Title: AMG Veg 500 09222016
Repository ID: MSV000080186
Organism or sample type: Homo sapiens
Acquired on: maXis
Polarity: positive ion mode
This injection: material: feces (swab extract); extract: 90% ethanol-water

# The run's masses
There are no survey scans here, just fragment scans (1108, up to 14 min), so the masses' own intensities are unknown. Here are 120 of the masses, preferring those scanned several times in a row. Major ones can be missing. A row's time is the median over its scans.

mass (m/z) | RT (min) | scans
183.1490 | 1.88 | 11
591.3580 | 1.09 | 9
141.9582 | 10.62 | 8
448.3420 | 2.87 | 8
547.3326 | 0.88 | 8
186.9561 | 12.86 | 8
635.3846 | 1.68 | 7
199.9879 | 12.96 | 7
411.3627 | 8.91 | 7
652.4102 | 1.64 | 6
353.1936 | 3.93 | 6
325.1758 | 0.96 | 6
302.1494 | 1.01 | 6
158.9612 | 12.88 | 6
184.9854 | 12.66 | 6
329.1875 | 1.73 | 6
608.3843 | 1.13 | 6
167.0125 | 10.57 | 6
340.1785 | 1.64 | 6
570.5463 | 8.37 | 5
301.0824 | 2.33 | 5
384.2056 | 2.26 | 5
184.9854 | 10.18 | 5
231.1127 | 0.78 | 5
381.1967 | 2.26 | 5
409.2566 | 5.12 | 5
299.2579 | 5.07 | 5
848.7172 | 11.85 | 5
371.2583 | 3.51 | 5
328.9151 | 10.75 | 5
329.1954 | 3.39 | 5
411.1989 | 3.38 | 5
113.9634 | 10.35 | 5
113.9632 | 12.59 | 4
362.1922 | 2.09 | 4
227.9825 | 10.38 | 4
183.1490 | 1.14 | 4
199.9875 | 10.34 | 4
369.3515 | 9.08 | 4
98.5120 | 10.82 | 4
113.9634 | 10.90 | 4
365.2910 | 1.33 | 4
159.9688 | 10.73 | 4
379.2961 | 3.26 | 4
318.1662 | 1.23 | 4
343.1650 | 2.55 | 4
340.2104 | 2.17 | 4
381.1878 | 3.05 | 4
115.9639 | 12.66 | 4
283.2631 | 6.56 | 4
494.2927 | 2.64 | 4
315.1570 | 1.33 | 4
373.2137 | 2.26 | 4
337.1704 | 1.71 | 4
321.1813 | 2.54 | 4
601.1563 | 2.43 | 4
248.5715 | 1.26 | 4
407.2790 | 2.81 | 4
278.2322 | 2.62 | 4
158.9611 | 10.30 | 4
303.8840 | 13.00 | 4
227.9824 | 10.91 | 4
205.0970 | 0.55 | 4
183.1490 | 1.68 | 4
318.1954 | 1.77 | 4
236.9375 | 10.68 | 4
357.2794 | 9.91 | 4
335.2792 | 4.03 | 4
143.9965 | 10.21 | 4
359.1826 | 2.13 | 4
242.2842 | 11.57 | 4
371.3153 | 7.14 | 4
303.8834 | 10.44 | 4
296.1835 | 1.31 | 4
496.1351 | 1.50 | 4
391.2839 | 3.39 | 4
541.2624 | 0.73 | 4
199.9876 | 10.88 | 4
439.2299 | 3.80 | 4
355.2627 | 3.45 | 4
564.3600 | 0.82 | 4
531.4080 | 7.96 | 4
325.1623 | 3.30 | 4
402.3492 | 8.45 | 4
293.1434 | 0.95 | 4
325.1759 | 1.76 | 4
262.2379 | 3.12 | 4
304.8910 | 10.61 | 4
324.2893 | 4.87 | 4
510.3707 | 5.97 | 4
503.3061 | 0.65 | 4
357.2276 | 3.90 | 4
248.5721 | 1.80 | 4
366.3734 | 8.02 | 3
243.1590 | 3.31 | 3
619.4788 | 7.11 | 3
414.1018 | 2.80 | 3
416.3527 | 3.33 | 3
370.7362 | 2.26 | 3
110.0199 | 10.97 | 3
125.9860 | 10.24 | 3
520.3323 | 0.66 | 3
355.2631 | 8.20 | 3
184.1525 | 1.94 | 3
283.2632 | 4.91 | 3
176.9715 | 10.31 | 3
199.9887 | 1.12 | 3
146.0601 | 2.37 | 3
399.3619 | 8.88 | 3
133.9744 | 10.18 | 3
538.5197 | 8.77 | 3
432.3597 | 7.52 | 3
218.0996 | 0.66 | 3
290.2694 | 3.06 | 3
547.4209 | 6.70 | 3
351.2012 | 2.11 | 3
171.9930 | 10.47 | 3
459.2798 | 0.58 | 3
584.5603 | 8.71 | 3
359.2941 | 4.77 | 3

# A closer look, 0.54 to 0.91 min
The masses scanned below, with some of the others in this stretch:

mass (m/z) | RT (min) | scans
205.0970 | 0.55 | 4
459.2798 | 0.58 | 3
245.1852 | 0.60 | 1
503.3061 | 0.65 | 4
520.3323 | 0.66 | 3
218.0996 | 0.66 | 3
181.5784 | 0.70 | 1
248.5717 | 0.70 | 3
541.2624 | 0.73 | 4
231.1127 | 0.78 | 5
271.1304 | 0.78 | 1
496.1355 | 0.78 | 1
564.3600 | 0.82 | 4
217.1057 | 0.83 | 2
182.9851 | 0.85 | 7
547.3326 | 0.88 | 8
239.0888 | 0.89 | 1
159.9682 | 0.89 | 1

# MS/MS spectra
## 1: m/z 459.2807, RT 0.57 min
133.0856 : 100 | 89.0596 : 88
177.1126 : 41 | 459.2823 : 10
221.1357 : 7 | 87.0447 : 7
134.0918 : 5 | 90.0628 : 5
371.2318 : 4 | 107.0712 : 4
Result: Likely decaethylene glycol, OCCOCCOCCOCCOCCOCCOCCOCCOCCOCCO (C20H42O11, [M+H]+). Likely class: Organooxygen compounds.
Assigned peaks:
87.0447 = C4H7O2+
89.0596 = C4H9O2+ from *CCOCCO
133.0856 = C6H13O3+ from *CCOCCOCCO
177.1126 = C8H17O4+ from *CCOCCOCCOCCO
459.2823 = precursor
Possible structures for C20H42O11 [M+H]+ (probability):
90% decaethylene glycol, OCCOCCOCCOCCOCCOCCOCCOCCOCCOCCO
10% something else

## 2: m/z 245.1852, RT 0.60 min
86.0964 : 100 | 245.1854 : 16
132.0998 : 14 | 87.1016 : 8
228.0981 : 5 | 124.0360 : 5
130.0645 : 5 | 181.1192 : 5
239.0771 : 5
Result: Likely formula C12H24N2O3 ([M+H]+, ion C12H25N2O3+).
Assigned peaks:
86.0964 = C5H12N+ loss of C7H13NO3
130.0645 = C9H8N+
245.1854 = precursor
Possible structures for C12H24N2O3 [M+H]+ (probability):
26% Leucylleucine, CC(C)CC(N)C(=O)NC(CC(C)C)C(=O)O
7% 2-[[(2S)-2-amino-4-methylpentanoyl]amino]hexanoic acid, CCCCC(NC(=O)C(N)CC(C)C)C(=O)O
7% H-Leu-Ile-OH, CCC(C)C(NC(=O)C(N)CC(C)C)C(=O)O
4% H-Ile-Leu-OH, CCC(C)C(N)C(=O)NC(CC(C)C)C(=O)O
56% something else

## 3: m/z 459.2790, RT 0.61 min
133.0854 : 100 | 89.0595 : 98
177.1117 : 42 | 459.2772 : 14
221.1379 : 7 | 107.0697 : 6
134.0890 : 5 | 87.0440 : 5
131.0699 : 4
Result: Neutral formula C20H42O11 ([M+H]+); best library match decaethylene glycol, SMILES OCCOCCOCCOCCOCCOCCOCCOCCOCCOCCO.
Assigned peaks:
87.0440 = C4H7O2+
89.0595 = C4H9O2+ from *CCOCCO
107.0697 = C4H11O3+ from *OCCOCCO
131.0699 = C6H11O3+
133.0854 = C6H13O3+ from *CCOCCOCCO
177.1117 = C8H17O4+ from *CCOCCOCCOCCO
221.1379 = C10H21O5+ from *CCOCCOCCOCCOCCO
459.2772 = precursor

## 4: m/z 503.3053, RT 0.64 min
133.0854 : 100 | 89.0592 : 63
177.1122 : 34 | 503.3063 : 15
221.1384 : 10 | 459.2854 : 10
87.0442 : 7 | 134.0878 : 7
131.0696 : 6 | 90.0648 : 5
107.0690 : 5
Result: Level 2: undecaethylene glycol | C22H46O12 | [M+H]+ | OCCOCCOCCOCCOCCOCCOCCOCCOCCOCCOCCO.
Assigned peaks:
87.0442 = C4H7O2+
89.0592 = C4H9O2+ from *CCOCCO
131.0696 = C6H11O3+
133.0854 = C6H13O3+ from *CCOCCOCCO
177.1122 = C8H17O4+ from *CCOCCOCCOCCO
221.1384 = C10H21O5+ from *CCOCCOCCOCCOCCO
503.3063 = precursor

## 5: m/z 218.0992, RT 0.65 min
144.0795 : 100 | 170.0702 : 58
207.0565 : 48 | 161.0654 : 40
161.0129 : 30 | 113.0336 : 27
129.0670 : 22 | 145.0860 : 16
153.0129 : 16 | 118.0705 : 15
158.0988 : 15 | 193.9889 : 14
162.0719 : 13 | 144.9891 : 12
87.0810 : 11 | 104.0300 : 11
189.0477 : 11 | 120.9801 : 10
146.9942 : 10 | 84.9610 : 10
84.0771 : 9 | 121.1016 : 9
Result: By mass alone: 145.0860 C7H13O3+.

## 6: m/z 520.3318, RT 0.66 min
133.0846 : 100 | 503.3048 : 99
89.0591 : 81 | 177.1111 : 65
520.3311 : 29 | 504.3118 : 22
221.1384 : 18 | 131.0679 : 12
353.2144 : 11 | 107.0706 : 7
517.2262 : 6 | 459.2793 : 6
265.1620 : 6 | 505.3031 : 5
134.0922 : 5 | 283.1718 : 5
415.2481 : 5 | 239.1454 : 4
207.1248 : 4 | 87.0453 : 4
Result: Appears at about the same time as scan 4, and the two masses fit one molecule, C22H46O12, as [M+H]+ there and [M+NH4]+ here. The ion is then C22H50NO12+.
Assigned peaks:
89.0591 = C4H9O2+
107.0706 = C4H11O3+
177.1111 = C8H17O4+
221.1384 = C10H21O5+
459.2793 = C20H43O11+ loss of C2H7NO
503.3048 = C22H47O12+ loss of NH3
520.3311 = precursor

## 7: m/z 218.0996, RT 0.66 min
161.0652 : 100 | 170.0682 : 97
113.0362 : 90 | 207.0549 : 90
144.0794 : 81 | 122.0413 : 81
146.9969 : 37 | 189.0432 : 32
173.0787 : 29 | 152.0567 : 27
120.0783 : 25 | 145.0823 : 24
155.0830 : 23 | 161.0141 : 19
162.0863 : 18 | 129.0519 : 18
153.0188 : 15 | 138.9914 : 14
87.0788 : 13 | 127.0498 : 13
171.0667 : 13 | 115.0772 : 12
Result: Precursor loses CH3NO to 173.0787.

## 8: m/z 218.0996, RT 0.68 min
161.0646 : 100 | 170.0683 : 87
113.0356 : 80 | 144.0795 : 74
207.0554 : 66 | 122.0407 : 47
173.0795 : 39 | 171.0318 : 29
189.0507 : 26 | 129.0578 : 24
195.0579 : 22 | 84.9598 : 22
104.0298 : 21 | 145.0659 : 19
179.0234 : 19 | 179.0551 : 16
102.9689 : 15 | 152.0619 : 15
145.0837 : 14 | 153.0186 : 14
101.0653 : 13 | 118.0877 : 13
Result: No confident match or formula.

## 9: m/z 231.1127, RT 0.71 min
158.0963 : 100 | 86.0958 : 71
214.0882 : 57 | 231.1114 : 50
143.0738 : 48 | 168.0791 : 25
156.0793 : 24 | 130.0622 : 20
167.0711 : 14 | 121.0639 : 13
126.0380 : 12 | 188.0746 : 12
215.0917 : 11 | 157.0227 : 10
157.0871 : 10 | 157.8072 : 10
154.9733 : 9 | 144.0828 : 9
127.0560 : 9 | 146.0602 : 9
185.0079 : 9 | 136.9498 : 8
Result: Composition C13H15N2O2+; not identified further.

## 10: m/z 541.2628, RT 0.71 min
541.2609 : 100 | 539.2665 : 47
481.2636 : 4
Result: Elutes with scan 4, and together they fit one molecule, C22H46O12, as [M+H]+ there and [M+K]+ here. So this ion is probably C22H46KO12+.

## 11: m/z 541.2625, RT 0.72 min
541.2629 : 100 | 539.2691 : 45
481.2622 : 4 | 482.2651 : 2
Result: Elutes with scan 4, and together they fit one molecule, C22H46O12, as [M+H]+ there and [M+K]+ here. So this ion is probably C22H46KO12+.

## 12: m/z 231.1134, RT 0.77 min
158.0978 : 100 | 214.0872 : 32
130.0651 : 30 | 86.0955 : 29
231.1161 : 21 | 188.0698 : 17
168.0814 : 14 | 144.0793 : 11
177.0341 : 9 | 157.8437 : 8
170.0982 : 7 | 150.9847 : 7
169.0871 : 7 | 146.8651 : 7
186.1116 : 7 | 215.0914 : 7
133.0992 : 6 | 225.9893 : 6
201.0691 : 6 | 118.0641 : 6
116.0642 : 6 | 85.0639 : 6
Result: Ion formula probably C13H15N2O2+.

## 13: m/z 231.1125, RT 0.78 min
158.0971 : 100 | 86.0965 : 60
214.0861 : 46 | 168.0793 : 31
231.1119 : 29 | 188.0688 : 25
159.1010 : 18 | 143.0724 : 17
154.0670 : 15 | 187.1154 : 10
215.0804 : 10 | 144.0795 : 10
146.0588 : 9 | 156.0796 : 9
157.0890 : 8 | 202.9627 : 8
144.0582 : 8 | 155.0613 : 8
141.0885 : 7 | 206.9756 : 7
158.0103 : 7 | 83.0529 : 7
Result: Likely Tetrahydroharman-3-carboxylic acid, CC1NC(C(=O)O)Cc2c1[nH]c1ccccc21 (C13H14N2O2, [M+H]+). Likely class: Harmala alkaloids. A better scan would help confirm this.
Assigned peaks:
143.0724 = C10H9N+•
144.0795 = C10H10N+ loss of C3H5NO2
146.0588 = C9H8NO+ loss of C4H7NO
156.0796 = C11H10N+ loss of C2H5NO2
158.0971 = C11H12N+ loss of C2H3NO2
214.0861 = C13H12NO2+ loss of NH3
215.0804 = C12H11N2O2+ loss of CH4
231.1119 = precursor
Possible structures for C13H14N2O2 [M+H]+ (probability):
80% Tetrahydroharman-3-carboxylic acid, CC1NC(C(=O)O)Cc2c1[nH]c1ccccc21
20% something else

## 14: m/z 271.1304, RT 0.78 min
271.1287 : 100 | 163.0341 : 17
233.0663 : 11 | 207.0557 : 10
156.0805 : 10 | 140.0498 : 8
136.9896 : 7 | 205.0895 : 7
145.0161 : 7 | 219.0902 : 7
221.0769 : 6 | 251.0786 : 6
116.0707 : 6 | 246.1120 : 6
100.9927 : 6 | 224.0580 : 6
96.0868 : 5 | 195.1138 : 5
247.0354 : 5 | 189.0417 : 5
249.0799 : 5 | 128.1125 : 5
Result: By mass alone: 116.0707 C5H10NO2+.

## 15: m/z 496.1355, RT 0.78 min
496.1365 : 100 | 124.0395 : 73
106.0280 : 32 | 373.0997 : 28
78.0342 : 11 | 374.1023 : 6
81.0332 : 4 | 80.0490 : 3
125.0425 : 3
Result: Likely formula C24H21N3O9 ([M+H]+, ion C24H22N3O9+).
Assigned peaks:
78.0342 = C5H4N+
80.0490 = C5H6N+
81.0332 = C5H5O+
106.0280 = C6H4NO+
124.0395 = C6H6NO2+
496.1365 = precursor
Possible structures for C24H21N3O9 [M+H]+ (probability):
17% O=C(OC1C(O)C(O)C(O)C(OC(=O)c2cccnc2)C1OC(=O)c1cccnc1)c1cccnc1
17% O=C(OC1C(O)C(O)C(OC(=O)c2cccnc2)C(OC(=O)c2cccnc2)C1O)c1cccnc1
16% O=C(OCC1OC(OC(=O)c2cccnc2)C(O)C(OC(=O)c2cccnc2)C1O)c1cccnc1
50% something else

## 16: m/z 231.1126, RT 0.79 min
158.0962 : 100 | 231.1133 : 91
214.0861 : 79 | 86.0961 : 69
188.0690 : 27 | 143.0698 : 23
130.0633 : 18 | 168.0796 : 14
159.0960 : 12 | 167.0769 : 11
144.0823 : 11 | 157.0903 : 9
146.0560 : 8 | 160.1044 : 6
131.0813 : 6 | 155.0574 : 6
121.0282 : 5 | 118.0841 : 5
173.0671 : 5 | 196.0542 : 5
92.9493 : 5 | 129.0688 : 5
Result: Likely Tetrahydroharman-3-carboxylic acid, CC1NC(C(=O)O)Cc2c1[nH]c1ccccc21 (C13H14N2O2, [M+H]+). Likely class: Harmala alkaloids. A better scan would help confirm this.
Assigned peaks:
121.0282 = C7H5O2+ loss of C6H10N2
129.0688 = C10H9+ loss of C3H6N2O2
131.0813 = C5H11N2O2+ loss of C8H4
158.0962 = C11H12N+ loss of C2H3NO2
168.0796 = C12H10N+ loss of CH5NO2
214.0861 = C13H12NO2+ loss of NH3
231.1133 = precursor
Possible structures for C13H14N2O2 [M+H]+ (probability):
80% Tetrahydroharman-3-carboxylic acid, CC1NC(C(=O)O)Cc2c1[nH]c1ccccc21
20% something else

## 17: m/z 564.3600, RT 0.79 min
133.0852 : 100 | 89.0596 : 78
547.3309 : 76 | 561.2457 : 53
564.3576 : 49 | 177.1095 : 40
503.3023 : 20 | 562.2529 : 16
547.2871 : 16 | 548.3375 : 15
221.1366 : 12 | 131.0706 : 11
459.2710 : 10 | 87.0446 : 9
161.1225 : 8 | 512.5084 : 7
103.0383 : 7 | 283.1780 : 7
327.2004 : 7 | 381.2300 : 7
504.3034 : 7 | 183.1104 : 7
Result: [M+NH4]+ of C24H50O13; best candidate, uncertain: dodecaethylene glycol, OCCOCCOCCOCCOCCOCCOCCOCCOCCOCCOCCOCCO.
Assigned peaks:
87.0446 = C4H7O2+
89.0596 = C4H9O2+
103.0383 = C4H7O3+
131.0706 = C6H11O3+
133.0852 = C6H13O3+
327.2004 = C14H31O8+
547.3309 = C24H51O13+ loss of NH3
564.3576 = precursor
Possible structures for C24H50O13 [M+NH4]+ (probability):
51% dodecaethylene glycol, OCCOCCOCCOCCOCCOCCOCCOCCOCCOCCOCCOCCO
49% something else

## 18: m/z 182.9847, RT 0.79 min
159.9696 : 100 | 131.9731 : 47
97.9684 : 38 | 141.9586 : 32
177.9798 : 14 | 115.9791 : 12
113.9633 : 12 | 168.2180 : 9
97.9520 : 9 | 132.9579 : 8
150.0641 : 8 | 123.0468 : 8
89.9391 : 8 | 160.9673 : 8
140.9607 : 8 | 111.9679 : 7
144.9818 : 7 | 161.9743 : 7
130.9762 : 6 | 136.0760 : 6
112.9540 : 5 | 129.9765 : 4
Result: Reads as inorganic or metal-containing ion.

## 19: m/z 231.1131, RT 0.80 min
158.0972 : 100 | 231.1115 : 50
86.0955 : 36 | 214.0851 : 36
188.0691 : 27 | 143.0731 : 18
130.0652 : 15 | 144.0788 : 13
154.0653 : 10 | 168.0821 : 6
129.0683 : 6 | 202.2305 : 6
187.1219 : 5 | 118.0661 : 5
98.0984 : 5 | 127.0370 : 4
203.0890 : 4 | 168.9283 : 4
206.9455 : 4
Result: Composition C13H15N2O2+; not identified further. A better scan would help confirm this.

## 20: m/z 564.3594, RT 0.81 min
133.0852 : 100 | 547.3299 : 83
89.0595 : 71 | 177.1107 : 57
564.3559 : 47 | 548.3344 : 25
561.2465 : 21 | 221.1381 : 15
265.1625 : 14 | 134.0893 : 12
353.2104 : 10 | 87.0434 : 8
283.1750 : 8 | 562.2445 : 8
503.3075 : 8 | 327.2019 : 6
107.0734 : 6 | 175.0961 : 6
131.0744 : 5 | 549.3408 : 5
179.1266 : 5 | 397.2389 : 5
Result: C24H50O13, seen as [M+NH4]+; assigned to dodecaethylene glycol, OCCOCCOCCOCCOCCOCCOCCOCCOCCOCCOCCOCCO.
Assigned peaks:
87.0434 = C4H7O2+
89.0595 = C4H9O2+ from *CCOCCO
133.0852 = C6H13O3+ from *CCOCCOCCO
175.0961 = C8H15O4+
179.1266 = C8H19O4+ from *CCOCCOCCOCCO
221.1381 = C10H21O5+ from *CCOCCOCCOCCOCCO
283.1750 = C12H27O7+ from *OCCOCCOCCOCCOCCOCCO
327.2019 = C14H31O8+ from *OCCOCCOCCOCCOCCOCCOCCO
547.3299 = C24H51O13+ loss of NH3
564.3559 = precursor
Possible structures for C24H50O13 [M+NH4]+ (probability):
95% dodecaethylene glycol, OCCOCCOCCOCCOCCOCCOCCOCCOCCOCCOCCOCCO
5% something else

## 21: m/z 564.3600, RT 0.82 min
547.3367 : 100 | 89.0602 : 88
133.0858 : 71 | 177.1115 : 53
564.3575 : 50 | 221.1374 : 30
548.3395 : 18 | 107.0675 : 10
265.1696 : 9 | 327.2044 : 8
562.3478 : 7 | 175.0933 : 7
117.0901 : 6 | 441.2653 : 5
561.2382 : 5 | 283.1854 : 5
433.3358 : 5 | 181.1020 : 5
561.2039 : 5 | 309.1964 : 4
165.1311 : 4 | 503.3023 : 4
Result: Composition C24H54NO13+; not identified further. A better scan would help confirm this.
Assigned peaks:
89.0602 = C4H9O2+
117.0901 = C6H13O2+
133.0858 = C6H13O3+
177.1115 = C8H17O4+
221.1374 = C10H21O5+
564.3575 = precursor

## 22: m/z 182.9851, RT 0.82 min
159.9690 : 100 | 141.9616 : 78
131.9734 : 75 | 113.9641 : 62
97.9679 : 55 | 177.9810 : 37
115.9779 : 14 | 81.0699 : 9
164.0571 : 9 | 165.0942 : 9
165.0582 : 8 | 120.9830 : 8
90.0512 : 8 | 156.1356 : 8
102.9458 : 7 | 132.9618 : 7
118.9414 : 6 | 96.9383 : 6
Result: Reads as inorganic or metal-containing ion.

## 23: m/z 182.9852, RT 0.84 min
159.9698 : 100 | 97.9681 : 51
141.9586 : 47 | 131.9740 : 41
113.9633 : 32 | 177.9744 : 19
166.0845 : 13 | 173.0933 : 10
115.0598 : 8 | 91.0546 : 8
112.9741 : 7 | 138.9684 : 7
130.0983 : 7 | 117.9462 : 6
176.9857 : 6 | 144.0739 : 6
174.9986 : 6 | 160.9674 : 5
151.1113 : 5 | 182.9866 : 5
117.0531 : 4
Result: Reads as inorganic or metal-containing ion.

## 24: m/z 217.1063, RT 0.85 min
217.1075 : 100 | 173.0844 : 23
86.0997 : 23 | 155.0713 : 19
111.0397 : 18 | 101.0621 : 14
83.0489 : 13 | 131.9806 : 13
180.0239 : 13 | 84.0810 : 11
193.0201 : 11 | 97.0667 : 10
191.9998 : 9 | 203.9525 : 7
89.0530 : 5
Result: By mass alone: 84.0810 C5H10N+, 83.0489 C5H7O+. Often a marker: 84.0810 (lysine or pipecolate immonium); isomers are possible.

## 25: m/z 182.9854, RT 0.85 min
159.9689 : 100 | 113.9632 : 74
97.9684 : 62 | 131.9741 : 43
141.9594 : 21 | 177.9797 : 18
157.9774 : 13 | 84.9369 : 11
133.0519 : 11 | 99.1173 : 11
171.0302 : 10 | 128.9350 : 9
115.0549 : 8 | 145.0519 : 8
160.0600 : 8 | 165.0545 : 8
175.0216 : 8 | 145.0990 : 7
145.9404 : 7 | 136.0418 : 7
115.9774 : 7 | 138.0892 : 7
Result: Reads as inorganic or metal-containing ion.

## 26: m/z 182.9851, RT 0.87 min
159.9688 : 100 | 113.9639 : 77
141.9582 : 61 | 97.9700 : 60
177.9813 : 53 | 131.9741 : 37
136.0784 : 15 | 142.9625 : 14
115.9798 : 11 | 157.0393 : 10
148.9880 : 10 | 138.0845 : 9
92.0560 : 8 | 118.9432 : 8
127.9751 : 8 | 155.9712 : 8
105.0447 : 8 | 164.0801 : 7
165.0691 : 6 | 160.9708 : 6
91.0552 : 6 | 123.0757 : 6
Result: Reads as inorganic or metal-containing ion.

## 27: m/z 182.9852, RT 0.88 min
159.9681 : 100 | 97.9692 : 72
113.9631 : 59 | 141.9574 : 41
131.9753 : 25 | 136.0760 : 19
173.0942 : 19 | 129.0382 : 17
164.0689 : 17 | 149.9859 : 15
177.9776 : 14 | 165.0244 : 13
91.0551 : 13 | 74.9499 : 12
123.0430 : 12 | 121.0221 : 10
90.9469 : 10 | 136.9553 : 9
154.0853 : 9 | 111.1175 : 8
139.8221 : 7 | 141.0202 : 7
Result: Reads as inorganic or metal-containing ion.

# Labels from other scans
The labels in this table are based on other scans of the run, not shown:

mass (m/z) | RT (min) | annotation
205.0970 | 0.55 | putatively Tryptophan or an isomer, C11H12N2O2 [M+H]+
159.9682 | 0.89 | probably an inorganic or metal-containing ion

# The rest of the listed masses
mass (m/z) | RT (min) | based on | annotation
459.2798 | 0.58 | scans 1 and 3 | likely decaethylene glycol, C20H42O11 [M+H]+, usually a lab contaminant
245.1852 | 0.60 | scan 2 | probably C12H24N2O3 [M+H]+
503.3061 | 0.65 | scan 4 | putatively undecaethylene glycol, C22H46O12 [M+H]+, usually a lab contaminant
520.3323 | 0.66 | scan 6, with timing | probably [M+NH4]+ of the molecule that gives 503.3061 (putatively undecaethylene glycol), usually a lab contaminant
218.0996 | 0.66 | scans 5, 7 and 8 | unassigned
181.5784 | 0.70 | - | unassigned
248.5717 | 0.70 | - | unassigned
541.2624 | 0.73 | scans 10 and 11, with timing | probably [M+K]+ of the molecule that gives 503.3061 (putatively undecaethylene glycol), usually a lab contaminant
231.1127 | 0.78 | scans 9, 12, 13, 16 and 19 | likely Tetrahydroharman-3-carboxylic acid, C13H14N2O2 [M+H]+
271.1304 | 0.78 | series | likely an ethoxylated polymer, one of a series 44.026 Da apart in neutral mass
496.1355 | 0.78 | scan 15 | probably C24H21N3O9 [M+H]+
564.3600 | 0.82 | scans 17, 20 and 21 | dodecaethylene glycol, C24H50O13 [M+NH4]+, usually a lab contaminant
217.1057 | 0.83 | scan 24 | unassigned
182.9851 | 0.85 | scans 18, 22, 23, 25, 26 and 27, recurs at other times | probably an inorganic or metal-containing ion (perhaps background, or a peak's tail)
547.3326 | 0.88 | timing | probably [M+H]+ of the molecule that gives 564.3600 (dodecaethylene glycol), usually a lab contaminant
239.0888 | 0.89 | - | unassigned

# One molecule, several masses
- At 0.65 min, 3 masses probably come from one molecule, putatively undecaethylene glycol (C22H46O12), usually a lab contaminant: 503.3061 [M+H]+, 520.3323 [M+NH4]+ and 541.2624 [M+K]+.
- At 0.82 min, 2 masses probably come from one molecule, dodecaethylene glycol (C24H50O13), usually a lab contaminant: 564.3600 [M+NH4]+ and 547.3326 [M+H]+.